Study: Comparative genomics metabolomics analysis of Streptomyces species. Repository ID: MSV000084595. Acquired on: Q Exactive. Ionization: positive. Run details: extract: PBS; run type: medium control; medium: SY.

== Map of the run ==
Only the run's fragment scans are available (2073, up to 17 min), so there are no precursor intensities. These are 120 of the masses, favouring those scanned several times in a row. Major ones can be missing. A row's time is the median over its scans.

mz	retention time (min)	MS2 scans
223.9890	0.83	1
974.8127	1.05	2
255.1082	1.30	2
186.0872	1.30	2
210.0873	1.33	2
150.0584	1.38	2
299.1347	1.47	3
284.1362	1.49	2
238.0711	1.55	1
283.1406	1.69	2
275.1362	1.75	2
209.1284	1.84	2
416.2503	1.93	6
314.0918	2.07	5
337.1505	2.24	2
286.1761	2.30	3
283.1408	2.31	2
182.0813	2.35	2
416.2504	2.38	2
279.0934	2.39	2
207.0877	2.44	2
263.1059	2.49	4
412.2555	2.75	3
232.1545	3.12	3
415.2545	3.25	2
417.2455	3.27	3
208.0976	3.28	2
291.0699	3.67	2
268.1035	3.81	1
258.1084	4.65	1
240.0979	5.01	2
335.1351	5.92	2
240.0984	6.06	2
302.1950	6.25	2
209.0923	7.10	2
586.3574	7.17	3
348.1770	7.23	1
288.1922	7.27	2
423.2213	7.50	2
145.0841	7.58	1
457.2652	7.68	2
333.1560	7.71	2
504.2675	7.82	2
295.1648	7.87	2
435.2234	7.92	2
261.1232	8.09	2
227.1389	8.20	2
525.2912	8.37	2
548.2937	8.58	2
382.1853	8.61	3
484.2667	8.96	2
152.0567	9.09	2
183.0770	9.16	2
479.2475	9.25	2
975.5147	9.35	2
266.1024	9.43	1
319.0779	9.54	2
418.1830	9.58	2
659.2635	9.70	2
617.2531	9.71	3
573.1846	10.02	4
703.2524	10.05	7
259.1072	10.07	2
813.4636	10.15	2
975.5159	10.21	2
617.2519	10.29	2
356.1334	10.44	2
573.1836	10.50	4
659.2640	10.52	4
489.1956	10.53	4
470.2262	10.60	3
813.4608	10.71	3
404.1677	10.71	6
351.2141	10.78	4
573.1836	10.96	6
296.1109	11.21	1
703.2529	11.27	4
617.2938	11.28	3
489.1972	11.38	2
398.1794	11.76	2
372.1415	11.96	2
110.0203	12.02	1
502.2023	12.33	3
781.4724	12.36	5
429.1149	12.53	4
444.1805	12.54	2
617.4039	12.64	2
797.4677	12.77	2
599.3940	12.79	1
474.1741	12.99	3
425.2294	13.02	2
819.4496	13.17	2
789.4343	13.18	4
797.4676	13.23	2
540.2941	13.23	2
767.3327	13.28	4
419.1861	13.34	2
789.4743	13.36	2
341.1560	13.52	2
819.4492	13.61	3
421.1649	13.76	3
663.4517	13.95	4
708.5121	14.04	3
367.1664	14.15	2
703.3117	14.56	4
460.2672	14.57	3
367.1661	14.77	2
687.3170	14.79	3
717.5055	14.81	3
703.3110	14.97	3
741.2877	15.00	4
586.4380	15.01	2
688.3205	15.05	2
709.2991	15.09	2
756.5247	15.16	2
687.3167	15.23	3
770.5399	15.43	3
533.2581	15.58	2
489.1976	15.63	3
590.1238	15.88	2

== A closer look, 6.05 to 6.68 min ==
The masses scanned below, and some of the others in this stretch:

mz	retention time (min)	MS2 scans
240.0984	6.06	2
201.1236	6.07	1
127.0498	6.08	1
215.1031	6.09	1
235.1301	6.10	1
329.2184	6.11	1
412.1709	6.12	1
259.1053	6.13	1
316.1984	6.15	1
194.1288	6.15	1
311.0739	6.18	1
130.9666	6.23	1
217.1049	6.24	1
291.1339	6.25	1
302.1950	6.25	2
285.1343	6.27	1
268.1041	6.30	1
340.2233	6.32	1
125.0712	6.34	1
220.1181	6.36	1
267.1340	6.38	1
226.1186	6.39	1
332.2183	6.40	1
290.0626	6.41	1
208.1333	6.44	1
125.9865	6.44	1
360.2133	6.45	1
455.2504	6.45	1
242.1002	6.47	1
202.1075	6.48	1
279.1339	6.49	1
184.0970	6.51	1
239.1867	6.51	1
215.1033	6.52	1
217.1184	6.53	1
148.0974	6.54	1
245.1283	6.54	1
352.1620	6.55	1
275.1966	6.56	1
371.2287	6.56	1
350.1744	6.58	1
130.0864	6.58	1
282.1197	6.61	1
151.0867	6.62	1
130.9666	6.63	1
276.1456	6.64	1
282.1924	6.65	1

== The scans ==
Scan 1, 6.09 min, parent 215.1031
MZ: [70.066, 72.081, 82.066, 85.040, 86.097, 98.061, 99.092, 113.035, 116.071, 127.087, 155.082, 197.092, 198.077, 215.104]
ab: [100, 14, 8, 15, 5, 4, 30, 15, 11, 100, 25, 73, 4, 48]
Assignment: Likely formula C9H14N2O4 ([M+H]+, ion C9H15N2O4+). Likely class: Carboxylic acids and derivatives.
Chance of each structure for C9H14N2O4 [M+H]+: 11% 1-(2-acetamidoacetyl)pyrrolidine-2-carboxylic acid, CC(=O)NCC(=O)N1CCCC1C(=O)O; 89% not listed
Assigned peaks: 215.104 C9H15N2O4+ precursor; 197.092 C9H13N2O3+ loss of H2O; 155.082 C7H11N2O2+ loss of C2H4O2; 127.087 C6H11N2O+ loss of C3H4O3; 116.071 C5H10NO2+ loss of C4H5NO2; 113.035 C4H5N2O2+; 99.092 C5H11N2+; 98.061 C5H8NO+; 86.097 C5H12N+; 85.040 C3H5N2O+; 82.066 C5H8N+; 72.081 C4H10N+; 70.066 C4H8N+

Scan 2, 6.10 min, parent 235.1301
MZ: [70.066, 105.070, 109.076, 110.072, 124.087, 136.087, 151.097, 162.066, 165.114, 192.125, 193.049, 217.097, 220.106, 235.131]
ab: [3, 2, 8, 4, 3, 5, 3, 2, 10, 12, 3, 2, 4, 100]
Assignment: Likely formula C10H14N6O ([M+H]+, ion C10H15N6O+).
Assigned peaks: 235.131 C10H15N6O+ precursor; 192.125 C9H14N5+ loss of HNCO; 165.114 C8H13N4+ loss of C2H2N2O; 162.066 C8H8N3O+ loss of C2H7N3; 151.097 C7H11N4+ loss of C3H4N2O; 136.087 C7H10N3+ loss of C3H5N3O; 124.087 C6H10N3+; 110.072 C5H8N3+; 109.076 C6H9N2+; 70.066 C4H8N+

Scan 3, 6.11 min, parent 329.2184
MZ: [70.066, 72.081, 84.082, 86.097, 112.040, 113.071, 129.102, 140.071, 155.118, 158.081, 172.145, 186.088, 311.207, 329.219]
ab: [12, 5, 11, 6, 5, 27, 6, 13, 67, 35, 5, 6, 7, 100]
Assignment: Likely formula C15H28N4O4 ([M+H]+, ion C15H29N4O4+).
Chance of each structure for C15H28N4O4 [M+H]+: 24% O=C(O)CCC(=O)NCCCNCCCCN1CCCNC1=O (in silico); 76% not listed
Assigned peaks: 329.219 C15H29N4O4+ precursor; 311.207 C15H27N4O3+ loss of H2O; 186.088 C7H12N3O3+; 172.145 C8H18N3O+; 158.081 C7H12NO3+; 155.118 C8H15N2O+; 140.071 C7H10NO2+; 129.102 C6H13N2O+; 113.071 C5H9N2O+; 112.040 C5H6NO2+; 86.097 C5H12N+; 84.082 C5H10N+; 72.081 C4H10N+; 70.066 C4H8N+

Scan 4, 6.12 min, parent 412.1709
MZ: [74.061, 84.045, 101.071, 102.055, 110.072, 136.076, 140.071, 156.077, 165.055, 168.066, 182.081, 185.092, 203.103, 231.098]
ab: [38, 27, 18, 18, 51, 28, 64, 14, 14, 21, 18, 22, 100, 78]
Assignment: Tentatively Thr-Glu-Tyr, CC(O)C(N)C(=O)NC(CCC(=O)O)C(=O)NC(Cc1ccc(O)cc1)C(=O)O or a related isomer (C18H25N3O8, [M+H]+).
Chance of each structure for C18H25N3O8 [M+H]+: 40% Thr-Glu-Tyr, CC(O)C(N)C(=O)NC(CCC(=O)O)C(=O)NC(Cc1ccc(O)cc1)C(=O)O; 4% Glu-Thr-Tyr, CC(O)C(NC(=O)C(N)CCC(=O)O)C(=O)NC(Cc1ccc(O)cc1)C(=O)O; 56% not listed
Assigned peaks: 231.098 C9H15N2O5+; 203.103 C8H15N2O4+; 185.092 C8H13N2O3+; 182.081 C9H12NO3+; 168.066 C8H10NO3+; 165.055 C9H9O3+; 156.077 C6H10N3O2+; 140.071 C7H10NO2+; 136.076 C8H10NO+; 110.072 C5H8N3+; 102.055 C4H8NO2+; 101.071 C4H9N2O+; 84.045 C4H6NO+; 74.061 C3H8NO+

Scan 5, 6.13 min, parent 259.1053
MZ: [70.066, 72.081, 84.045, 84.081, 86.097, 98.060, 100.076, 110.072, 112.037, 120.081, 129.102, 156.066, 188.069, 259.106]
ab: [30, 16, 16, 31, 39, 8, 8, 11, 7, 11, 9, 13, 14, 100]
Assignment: Likely formula C12H16N2O3 ([M+Na]+, ion C12H16N2NaO3+).
Assigned peaks: 259.106 C12H16N2NaO3+ precursor; 188.069 C9H11NNaO2+ loss of C3H5NO; 156.066 C7H10NO3+; 129.102 C6H13N2O+; 120.081 C8H10N+; 112.037 C3H7NNaO2+; 100.076 C5H10NO+; 98.060 C5H8NO+; 86.097 C5H12N+; 84.081 C5H10N+; 84.045 C4H6NO+; 72.081 C4H10N+; 70.066 C4H8N+

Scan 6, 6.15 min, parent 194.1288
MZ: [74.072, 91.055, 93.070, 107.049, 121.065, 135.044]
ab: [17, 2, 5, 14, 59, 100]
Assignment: Tentative composition C10H16N3O+.

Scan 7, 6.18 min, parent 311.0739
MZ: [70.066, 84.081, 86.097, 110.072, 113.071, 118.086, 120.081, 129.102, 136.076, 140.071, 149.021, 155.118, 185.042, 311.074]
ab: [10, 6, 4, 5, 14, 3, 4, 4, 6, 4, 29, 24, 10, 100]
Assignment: Neutral losses: C6H10O5 to 149.021. Fragments with one fitting formula: 140.071 C7H10NO2+, 136.076 C8H10NO+, 129.102 C6H13N2O+, 120.081 C8H10N+, 118.086 C5H12NO2+, 113.071 C5H9N2O+, 110.072 C5H8N3+, 86.097 C5H12N+, 84.081 C5H10N+, 70.066 C4H8N+. Possible markers: 136.076 (tyrosine immonium), 110.072 (histidine immonium), 84.081 (lysine or pipecolate immonium).

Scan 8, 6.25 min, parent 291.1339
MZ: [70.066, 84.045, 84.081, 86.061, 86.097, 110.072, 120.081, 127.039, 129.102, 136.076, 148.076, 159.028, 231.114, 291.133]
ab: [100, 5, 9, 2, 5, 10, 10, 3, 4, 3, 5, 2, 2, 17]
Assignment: Likely formula C15H18N2O4 ([M+H]+, ion C15H19N2O4+). Likely class: Carboxylic acids and derivatives.
Assigned peaks: 291.133 C15H19N2O4+ precursor; 148.076 C9H10NO+; 129.102 C6H13N2O+; 120.081 C8H10N+; 86.097 C5H12N+; 84.081 C5H10N+; 84.045 C4H6NO+; 70.066 C4H8N+

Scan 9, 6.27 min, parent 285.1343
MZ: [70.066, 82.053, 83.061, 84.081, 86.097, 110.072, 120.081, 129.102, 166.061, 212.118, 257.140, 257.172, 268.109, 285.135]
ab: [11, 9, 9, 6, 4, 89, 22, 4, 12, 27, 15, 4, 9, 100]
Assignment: Likely formula C15H16N4O2 ([M+H]+, ion C15H17N4O2+). Likely class: Carboxylic acids and derivatives.
Chance of each structure: 41% CYCLO(-HIS-PHE), O=C1NC(Cc2cnc[nH]2)C(=O)NC1Cc1ccccc1 as [M+H]+; 9% Phe-his, NC(Cc1ccccc1)C(=O)NC(Cc1cnc[nH]1)C(=O)O as [M+H-H2O]+; 50% not listed
Assigned peaks: 285.135 C15H17N4O2+ precursor; 268.109 C15H14N3O2+ loss of NH3; 257.140 C14H17N4O+ loss of CO; 212.118 C13H14N3+ loss of C2H3NO2; 166.061 C7H8N3O2+; 120.081 C8H10N+; 110.072 C5H8N3+; 86.097 C5H12N+; 84.081 C5H10N+; 83.061 C4H7N2+; 70.066 C4H8N+

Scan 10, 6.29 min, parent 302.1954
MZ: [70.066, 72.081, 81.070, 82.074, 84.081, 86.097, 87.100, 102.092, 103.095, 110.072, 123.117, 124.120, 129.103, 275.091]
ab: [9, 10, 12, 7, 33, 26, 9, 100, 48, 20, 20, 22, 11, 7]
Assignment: Tentative composition C15H28NO5+. A better scan would help confirm this.
Chance of each structure for C15H27NO5 [M+H]+: 11% CC1(C)CC(OC(=O)CCC(=O)O)CC(C)(C)N1CCO; 3% CCON1C(C)(C)CC(OC(=O)CCC(=O)O)CC1(C)C; 86% not listed
Assigned peaks: 123.117 C9H15+; 102.092 C5H12NO+; 86.097 C5H12N+; 84.081 C5H10N+; 81.070 C6H9+; 72.081 C4H10N+; 70.066 C4H8N+

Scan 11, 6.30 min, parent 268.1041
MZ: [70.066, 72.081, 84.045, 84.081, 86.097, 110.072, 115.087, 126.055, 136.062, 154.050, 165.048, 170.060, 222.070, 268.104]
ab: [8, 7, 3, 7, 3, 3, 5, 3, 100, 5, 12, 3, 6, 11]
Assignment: Tentatively Adenosine, Nc1ncnc2c1ncn2C1OC(CO)C(O)C1O or a related isomer (C10H13N5O4, [M+H]+).
Chance of each structure for C10H13N5O4 [M+H]+: 14% Adenosine, Nc1ncnc2c1ncn2C1OC(CO)C(O)C1O; 86% not listed
Assigned peaks: 268.104 C10H14N5O4+ precursor; 154.050 C7H8NO3+; 136.062 C5H6N5+; 115.087 C5H11N2O+; 84.081 C5H10N+; 72.081 C4H10N+; 70.066 C4H8N+

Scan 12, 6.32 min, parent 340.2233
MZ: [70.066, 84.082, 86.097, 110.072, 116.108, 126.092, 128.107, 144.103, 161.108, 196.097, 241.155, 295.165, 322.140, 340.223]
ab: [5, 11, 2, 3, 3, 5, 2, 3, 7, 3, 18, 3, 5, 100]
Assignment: Tentative composition C17H30N3O4+.
Assigned peaks: 340.223 C17H30N3O4+ precursor; 295.165 C15H23N2O4+ loss of C2H7N; 241.155 C12H21N2O3+ loss of C5H9NO; 196.097 C10H14NO3+; 161.108 C10H13N2+; 144.103 C7H14NO2+; 128.107 C7H14NO+; 126.092 C7H12NO+; 116.108 C6H14NO+; 110.072 C5H8N3+; 86.097 C5H12N+; 84.082 C5H10N+; 70.066 C4H8N+

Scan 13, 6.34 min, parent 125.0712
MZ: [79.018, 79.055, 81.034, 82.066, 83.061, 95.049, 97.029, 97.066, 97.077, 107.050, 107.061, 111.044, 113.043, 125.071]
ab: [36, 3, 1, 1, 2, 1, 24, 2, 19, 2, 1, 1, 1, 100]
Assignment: The ion is C6H9N2O+.
Assigned peaks: 125.071 C6H9N2O+ precursor; 97.077 C5H9N2+ loss of CO; 83.061 C4H7N2+ loss of C2H2O; 79.018 C5H3O+ loss of CH6N2

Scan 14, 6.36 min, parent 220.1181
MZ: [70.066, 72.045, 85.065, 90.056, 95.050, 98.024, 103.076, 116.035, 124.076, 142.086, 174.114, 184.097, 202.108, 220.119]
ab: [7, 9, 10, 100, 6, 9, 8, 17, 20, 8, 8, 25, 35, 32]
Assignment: Neutral formula C9H17NO5 ([M+H]+); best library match pantothenic acid, SMILES CC(C)(CO)C(O)C(=O)NCCC(=O)O. Class: Organic oxygen compounds > Organooxygen compounds.
Assigned peaks: 220.119 C9H18NO5+ precursor; 202.108 C9H16NO4+ loss of H2O; 184.097 C9H14NO3+ loss of 2 H2O; 142.086 C7H12NO2+ loss of C2H6O3; 124.076 C7H10NO+; 116.035 C4H6NO3+ from *C(=O)NCCC(=O)O; 103.076 C5H11O2+ from *C(O)C(C)(C)CO; 98.024 C4H4NO2+; 95.050 C6H7O+; 90.056 C3H8NO2+; 85.065 C5H9O+; 72.045 C3H6NO+

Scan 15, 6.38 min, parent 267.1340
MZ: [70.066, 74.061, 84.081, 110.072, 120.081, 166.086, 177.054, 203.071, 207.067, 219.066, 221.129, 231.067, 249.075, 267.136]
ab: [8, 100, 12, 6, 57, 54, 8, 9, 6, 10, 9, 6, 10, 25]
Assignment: [M+H]+ of C13H18N2O4. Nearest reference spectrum H-Thr-Phe-OH, c1cccc(CC(NC(=O)C(N)C(C)O)C(=O)O)c1; the fit is partial, so an isomer is as likely.
Assigned peaks: 267.136 C13H19N2O4+ precursor; 221.129 C12H17N2O2+ loss of CH2O2; 166.086 C9H12NO2+; 120.081 C8H10N+; 84.081 C5H10N+; 74.061 C3H8NO+; 70.066 C4H8N+

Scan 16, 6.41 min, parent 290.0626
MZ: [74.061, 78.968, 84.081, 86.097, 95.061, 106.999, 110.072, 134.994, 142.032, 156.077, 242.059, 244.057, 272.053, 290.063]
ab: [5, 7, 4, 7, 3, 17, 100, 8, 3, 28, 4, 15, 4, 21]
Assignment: Tentative composition C10H16N3O3S2+.
Assigned peaks: 290.063 C10H16N3O3S2+ precursor; 244.057 C9H14N3OS2+ loss of CH2O2; 242.059 C9H12N3O3S+ loss of CH4S; 156.077 C6H10N3O2+; 134.994 C4H7OS2+; 110.072 C5H8N3+; 106.999 C3H7S2+; 86.097 C5H12N+; 84.081 C5H10N+; 78.968 CH3S2+; 74.061 C3H8NO+

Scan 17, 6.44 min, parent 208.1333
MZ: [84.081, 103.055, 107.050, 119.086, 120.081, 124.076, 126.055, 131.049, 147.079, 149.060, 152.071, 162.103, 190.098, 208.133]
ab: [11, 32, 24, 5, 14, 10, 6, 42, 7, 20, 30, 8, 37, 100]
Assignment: The ion is C12H18NO2+.
Assigned peaks: 208.133 C12H18NO2+ precursor; 152.071 C8H10NO2+ loss of C4H8; 149.060 C9H9O2+ loss of C3H9N; 131.049 C9H7O+; 126.055 C6H8NO2+ loss of C6H10; 124.076 C7H10NO+ loss of C5H8O; 120.081 C8H10N+ loss of C4H8O2; 119.086 C9H11+ loss of C3H7NO2; 107.050 C7H7O+; 103.055 C8H7+; 84.081 C5H10N+

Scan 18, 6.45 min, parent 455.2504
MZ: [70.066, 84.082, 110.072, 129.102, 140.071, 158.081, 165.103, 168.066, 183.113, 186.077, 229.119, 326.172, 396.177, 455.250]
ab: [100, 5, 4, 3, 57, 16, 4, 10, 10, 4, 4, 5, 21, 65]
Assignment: Neutral losses: C3H9N to 396.177. Fragments with one fitting formula: 168.066 C8H10NO3+, 158.081 C7H12NO3+, 140.071 C7H10NO2+, 70.066 C4H8N+. Possible markers: 70.066 (proline immonium). Formula candidates: C21H35N4O7+, score 0.08.

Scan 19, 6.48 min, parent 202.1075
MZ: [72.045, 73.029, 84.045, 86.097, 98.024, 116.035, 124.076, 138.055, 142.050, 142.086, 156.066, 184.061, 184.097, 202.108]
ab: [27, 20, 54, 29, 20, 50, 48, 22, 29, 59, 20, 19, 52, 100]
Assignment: The ion is C9H16NO4+.
Assigned peaks: 202.108 C9H16NO4+ precursor; 184.097 C9H14NO3+ loss of H2O; 156.066 C7H10NO3+ loss of C2H6O; 142.086 C7H12NO2+ loss of C2H4O2; 142.050 C6H8NO3+ loss of C3H8O; 138.055 C7H8NO2+; 124.076 C7H10NO+ loss of C2H6O3; 116.035 C4H6NO3+ loss of C5H10O; 98.024 C4H4NO2+; 86.097 C5H12N+; 84.045 C4H6NO+; 73.029 C3H5O2+; 72.045 C3H6NO+

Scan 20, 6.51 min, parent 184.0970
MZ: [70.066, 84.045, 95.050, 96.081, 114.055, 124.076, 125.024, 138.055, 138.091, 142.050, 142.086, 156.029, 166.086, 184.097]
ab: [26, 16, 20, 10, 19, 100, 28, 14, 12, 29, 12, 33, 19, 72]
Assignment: The ion is C9H14NO3+.
Assigned peaks: 184.097 C9H14NO3+ precursor; 166.086 C9H12NO2+ loss of H2O; 142.086 C7H12NO2+ loss of C2H2O; 142.050 C6H8NO3+ loss of C3H6; 138.091 C8H12NO+ loss of CH2O2; 138.055 C7H8NO2+ loss of C2H6O; 125.024 C6H5O3+ loss of C3H9N; 124.076 C7H10NO+ loss of C2H4O2; 114.055 C5H8NO2+ loss of C4H6O; 96.081 C6H10N+ loss of C3H4O3; 95.050 C6H7O+ loss of C3H7NO2; 84.045 C4H6NO+; 70.066 C4H8N+

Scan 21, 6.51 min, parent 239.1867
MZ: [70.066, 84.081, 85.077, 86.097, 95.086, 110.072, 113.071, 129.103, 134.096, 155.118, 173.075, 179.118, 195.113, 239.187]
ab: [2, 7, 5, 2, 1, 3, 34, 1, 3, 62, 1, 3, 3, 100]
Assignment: Tentative composition C12H23N4O+.
Assigned peaks: 239.187 C12H23N4O+ precursor; 179.118 C10H15N2O+ loss of C2H8N2; 155.118 C8H15N2O+ loss of C4H8N2; 134.096 C9H12N+; 113.071 C5H9N2O+; 110.072 C5H8N3+; 85.077 C4H9N2+; 84.081 C5H10N+

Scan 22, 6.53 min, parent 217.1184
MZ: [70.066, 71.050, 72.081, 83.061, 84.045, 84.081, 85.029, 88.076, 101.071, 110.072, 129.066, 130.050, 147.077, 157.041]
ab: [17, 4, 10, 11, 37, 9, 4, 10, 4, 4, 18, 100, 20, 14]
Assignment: Tentatively butyrylglutamine, CCCC(=O)NC(CCC(N)=O)C(=O)O or a related isomer (C9H16N2O4, [M+H]+). Likely class: Carboxylic acids and derivatives.
Chance of each structure for C9H16N2O4 [M+H]+: 18% butyrylglutamine, CCCC(=O)NC(CCC(N)=O)C(=O)O; 82% not listed
Assigned peaks: 147.077 C5H11N2O3+ loss of C4H6O; 130.050 C5H8NO3+ loss of C4H9NO; 129.066 C5H9N2O2+ loss of C4H8O2; 101.071 C4H9N2O+; 88.076 C4H10NO+; 85.029 C4H5O2+; 84.081 C5H10N+; 84.045 C4H6NO+; 83.061 C4H7N2+; 72.081 C4H10N+; 71.050 C4H7O+; 70.066 C4H8N+

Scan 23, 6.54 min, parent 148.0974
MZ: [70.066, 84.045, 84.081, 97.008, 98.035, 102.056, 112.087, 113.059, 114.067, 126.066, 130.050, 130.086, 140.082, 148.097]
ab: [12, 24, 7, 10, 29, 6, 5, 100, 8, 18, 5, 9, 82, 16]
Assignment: Fragments with one fitting formula: 130.086 C6H12NO2+, 102.056 C4H8NO2+, 84.081 C5H10N+, 70.066 C4H8N+.

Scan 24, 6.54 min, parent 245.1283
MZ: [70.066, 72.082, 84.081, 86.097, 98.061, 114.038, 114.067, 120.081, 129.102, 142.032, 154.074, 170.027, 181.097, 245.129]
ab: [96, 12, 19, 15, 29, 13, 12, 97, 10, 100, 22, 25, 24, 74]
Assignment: The ion is C14H17N2O2+. Likely class: Carboxylic acids and derivatives.
Assigned peaks: 245.129 C14H17N2O2+ precursor; 181.097 C9H13N2O2+ loss of C5H4; 154.074 C7H10N2O2+•; 129.102 C6H13N2O+; 120.081 C8H10N+; 98.061 C5H8NO+; 86.097 C5H12N+; 84.081 C5H10N+; 72.082 C4H10N+; 70.066 C4H8N+

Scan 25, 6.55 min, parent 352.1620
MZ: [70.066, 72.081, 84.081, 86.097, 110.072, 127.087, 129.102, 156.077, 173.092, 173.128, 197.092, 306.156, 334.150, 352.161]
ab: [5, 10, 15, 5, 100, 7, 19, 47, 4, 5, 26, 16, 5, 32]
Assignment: Tentative composition C15H22N5O5+.
Assigned peaks: 352.161 C15H22N5O5+ precursor; 306.156 C14H20N5O3+ loss of CH2O2; 197.092 C9H13N2O3+; 173.128 C8H17N2O2+; 173.092 C7H13N2O3+; 156.077 C6H10N3O2+; 129.102 C6H13N2O+; 127.087 C6H11N2O+; 110.072 C5H8N3+; 86.097 C5H12N+; 84.081 C5H10N+; 72.081 C4H10N+; 70.066 C4H8N+

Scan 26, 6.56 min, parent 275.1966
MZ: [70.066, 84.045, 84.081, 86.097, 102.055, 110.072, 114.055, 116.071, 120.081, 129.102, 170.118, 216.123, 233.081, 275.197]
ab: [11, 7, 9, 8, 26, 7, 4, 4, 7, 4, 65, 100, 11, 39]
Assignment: The ion is C13H27N2O4+.
Chance of each structure for C13H27N2O4 [M]+: 11% CC(C)CC(NC(=O)CC(O)C[N+](C)(C)C)C(=O)O (in silico); 7% CCC(C)C(NC(=O)CC(O)C[N+](C)(C)C)C(=O)O (in silico); 82% not listed
Assigned peaks: 275.197 C13H27N2O4+ precursor; 216.123 C10H18NO4+ loss of C3H9N; 170.118 C9H16NO2+; 129.102 C6H13N2O+; 120.081 C8H10N+; 116.071 C5H10NO2+; 114.055 C5H8NO2+; 102.055 C4H8NO2+; 86.097 C5H12N+; 84.081 C5H10N+; 84.045 C4H6NO+; 70.066 C4H8N+

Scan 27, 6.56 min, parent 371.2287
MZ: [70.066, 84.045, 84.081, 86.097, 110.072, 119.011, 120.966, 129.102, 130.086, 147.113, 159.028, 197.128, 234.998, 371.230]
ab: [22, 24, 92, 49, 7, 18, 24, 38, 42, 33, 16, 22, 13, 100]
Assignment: The ion is C17H31N4O5+.
Chance of each structure: 11% Pyroglutamylisoleucyllysine, CCC(C)C(NC(=O)C1CCC(=O)N1)C(=O)NC(CCCCN)C(=O)O as [M+H]+; 7% PyroGlu-Leu-Lys, CC(C)CC(NC(=O)C1CCC(=O)N1)C(=O)NC(CCCCN)C(=O)O as [M+H]+; 4% glutamylisoleucyllysine, CCC(C)C(NC(=O)C(N)CCC(=O)O)C(=O)NC(CCCCN)C(=O)O as [M+H-H2O]+; 4% glutamylleucyllysine, CC(C)CC(NC(=O)C(N)CCC(=O)O)C(=O)NC(CCCCN)C(=O)O as [M+H-H2O]+; 74% not listed
Assigned peaks: 371.230 C17H31N4O5+ precursor; 197.128 C10H17N2O2+; 159.028 C6H7O5+; 147.113 C6H15N2O2+; 130.086 C6H12NO2+; 129.102 C6H13N2O+; 110.072 C5H8N3+; 86.097 C5H12N+; 84.081 C5H10N+; 84.045 C4H6NO+; 70.066 C4H8N+

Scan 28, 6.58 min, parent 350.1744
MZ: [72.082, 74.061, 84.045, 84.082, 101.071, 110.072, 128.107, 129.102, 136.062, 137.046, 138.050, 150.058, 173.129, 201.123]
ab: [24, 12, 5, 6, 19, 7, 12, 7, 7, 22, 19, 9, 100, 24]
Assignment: Tentatively Thr-Val-Met, CSCCC(NC(=O)C(NC(=O)C(N)C(C)O)C(C)C)C(=O)O or a related isomer (C14H27N3O5S, [M+H]+).
Assigned peaks: 201.123 C9H17N2O3+; 173.129 C8H17N2O2+; 150.058 C5H12NO2S+; 138.050 C8H10S+•; 129.102 C6H13N2O+; 128.107 C7H14NO+; 110.072 C5H8N3+; 101.071 C4H9N2O+; 84.082 C5H10N+; 84.045 C4H6NO+; 74.061 C3H8NO+; 72.082 C4H10N+

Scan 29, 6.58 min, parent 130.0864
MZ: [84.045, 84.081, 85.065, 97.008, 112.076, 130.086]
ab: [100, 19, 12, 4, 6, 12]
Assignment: The ion is C6H12NO2+.
Assigned peaks: 130.086 C6H12NO2+ precursor; 112.076 C6H10NO+ loss of H2O; 85.065 C5H9O+ loss of CH3NO; 84.081 C5H10N+ loss of CH2O2; 84.045 C4H6NO+ loss of C2H6O

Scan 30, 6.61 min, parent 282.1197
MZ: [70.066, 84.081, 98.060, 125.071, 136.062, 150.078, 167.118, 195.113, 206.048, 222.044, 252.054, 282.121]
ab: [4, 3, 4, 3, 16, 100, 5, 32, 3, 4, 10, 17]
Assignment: The ion is C11H16N5O4+.
Assigned peaks: 282.121 C11H16N5O4+ precursor; 195.113 C10H15N2O2+ loss of CHN3O2; 167.118 C9H15N2O+; 150.078 C6H8N5+; 136.062 C5H6N5+; 70.066 C4H8N+

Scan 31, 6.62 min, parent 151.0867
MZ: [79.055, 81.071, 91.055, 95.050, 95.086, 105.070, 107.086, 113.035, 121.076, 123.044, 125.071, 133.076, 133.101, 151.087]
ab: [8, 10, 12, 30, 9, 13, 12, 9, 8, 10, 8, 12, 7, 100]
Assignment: The ion is C8H11N2O+.
Assigned peaks: 151.087 C8H11N2O+ precursor; 133.076 C8H9N2+ loss of H2O; 125.071 C6H9N2O+ loss of C2H2; 121.076 C7H9N2+ loss of CH2O; 95.086 C7H11+ loss of CN2O; 95.050 C6H7O+ loss of C2H4N2; 91.055 C7H7+ loss of CH4N2O; 81.071 C6H9+ loss of C2H2N2O; 79.055 C6H7+ loss of C2H4N2O

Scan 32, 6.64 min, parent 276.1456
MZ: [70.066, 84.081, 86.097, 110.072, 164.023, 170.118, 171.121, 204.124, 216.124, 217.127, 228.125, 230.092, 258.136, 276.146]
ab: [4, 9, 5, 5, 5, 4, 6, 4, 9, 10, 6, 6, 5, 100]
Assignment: Neutral losses: H2O to 258.136. Fragments with one fitting formula: 170.118 C9H16NO2+, 110.072 C5H8N3+, 86.097 C5H12N+, 84.081 C5H10N+. Possible markers: 110.072 (histidine immonium), 86.097 (leucine or isoleucine immonium), 84.081 (lysine or pipecolate immonium).

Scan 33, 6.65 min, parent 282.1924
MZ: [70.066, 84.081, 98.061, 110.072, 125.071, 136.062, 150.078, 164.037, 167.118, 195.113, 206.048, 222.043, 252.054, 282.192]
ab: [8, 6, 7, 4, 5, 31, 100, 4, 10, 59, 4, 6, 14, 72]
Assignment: Tentative composition C13H24N5O2+.
Assigned peaks: 282.192 C13H24N5O2+ precursor; 195.113 C10H15N2O2+ loss of C3H9N3; 167.118 C9H15N2O+; 150.078 C6H8N5+; 136.062 C5H6N5+; 125.071 C6H9N2O+; 98.061 C5H8NO+; 84.081 C5H10N+; 70.066 C4H8N+

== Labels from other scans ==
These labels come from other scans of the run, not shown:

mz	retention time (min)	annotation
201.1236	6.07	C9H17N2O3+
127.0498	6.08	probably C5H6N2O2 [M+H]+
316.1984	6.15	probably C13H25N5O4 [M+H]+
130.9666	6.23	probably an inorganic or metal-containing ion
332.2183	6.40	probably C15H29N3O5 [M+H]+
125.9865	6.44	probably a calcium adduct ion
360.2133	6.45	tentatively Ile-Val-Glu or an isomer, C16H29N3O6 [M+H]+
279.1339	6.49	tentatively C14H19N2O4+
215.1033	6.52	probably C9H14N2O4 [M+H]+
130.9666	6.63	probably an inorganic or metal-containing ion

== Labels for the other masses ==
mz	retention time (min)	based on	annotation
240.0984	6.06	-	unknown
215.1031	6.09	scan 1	probably C9H14N2O4 [M+H]+
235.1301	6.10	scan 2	probably C10H14N6O [M+H]+
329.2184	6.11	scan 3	probably C15H28N4O4 [M+H]+
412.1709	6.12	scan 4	tentatively Thr-Glu-Tyr or an isomer, C18H25N3O8 [M+H]+
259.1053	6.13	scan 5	probably C12H16N2O3 [M+Na]+
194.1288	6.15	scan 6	tentatively C10H16N3O+
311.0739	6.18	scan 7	unknown
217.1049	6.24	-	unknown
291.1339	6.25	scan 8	probably C15H18N2O4 [M+H]+
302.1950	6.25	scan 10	tentatively C15H28NO5+
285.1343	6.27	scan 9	probably C15H16N4O2 [M+H]+
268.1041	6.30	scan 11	tentatively Adenosine or an isomer, C10H13N5O4 [M+H]+
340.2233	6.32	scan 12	tentatively C17H30N3O4+
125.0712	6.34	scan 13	C6H9N2O+
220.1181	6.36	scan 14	putatively pantothenic acid, C9H17NO5 [M+H]+
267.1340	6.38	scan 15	tentatively H-Thr-Phe-OH or an isomer, C13H18N2O4 [M+H]+
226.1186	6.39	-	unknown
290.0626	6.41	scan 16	tentatively C10H16N3O3S2+
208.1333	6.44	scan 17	C12H18NO2+
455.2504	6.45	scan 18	unknown
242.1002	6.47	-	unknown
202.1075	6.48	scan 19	C9H16NO4+
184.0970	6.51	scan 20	C9H14NO3+
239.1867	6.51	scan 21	tentatively C12H23N4O+
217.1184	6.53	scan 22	tentatively butyrylglutamine or an isomer, C9H16N2O4 [M+H]+
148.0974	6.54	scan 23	unknown
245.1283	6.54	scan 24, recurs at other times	C14H17N2O2+ (perhaps background, or a peak's tail)
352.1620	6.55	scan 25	tentatively C15H22N5O5+
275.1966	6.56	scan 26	C13H27N2O4+
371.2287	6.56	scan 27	C17H31N4O5+
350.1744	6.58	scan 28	tentatively Thr-Val-Met or an isomer, C14H27N3O5S [M+H]+
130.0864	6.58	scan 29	C6H12NO2+
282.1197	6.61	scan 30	C11H16N5O4+
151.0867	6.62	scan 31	C8H11N2O+
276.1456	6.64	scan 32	unknown
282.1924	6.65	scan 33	tentatively C13H24N5O2+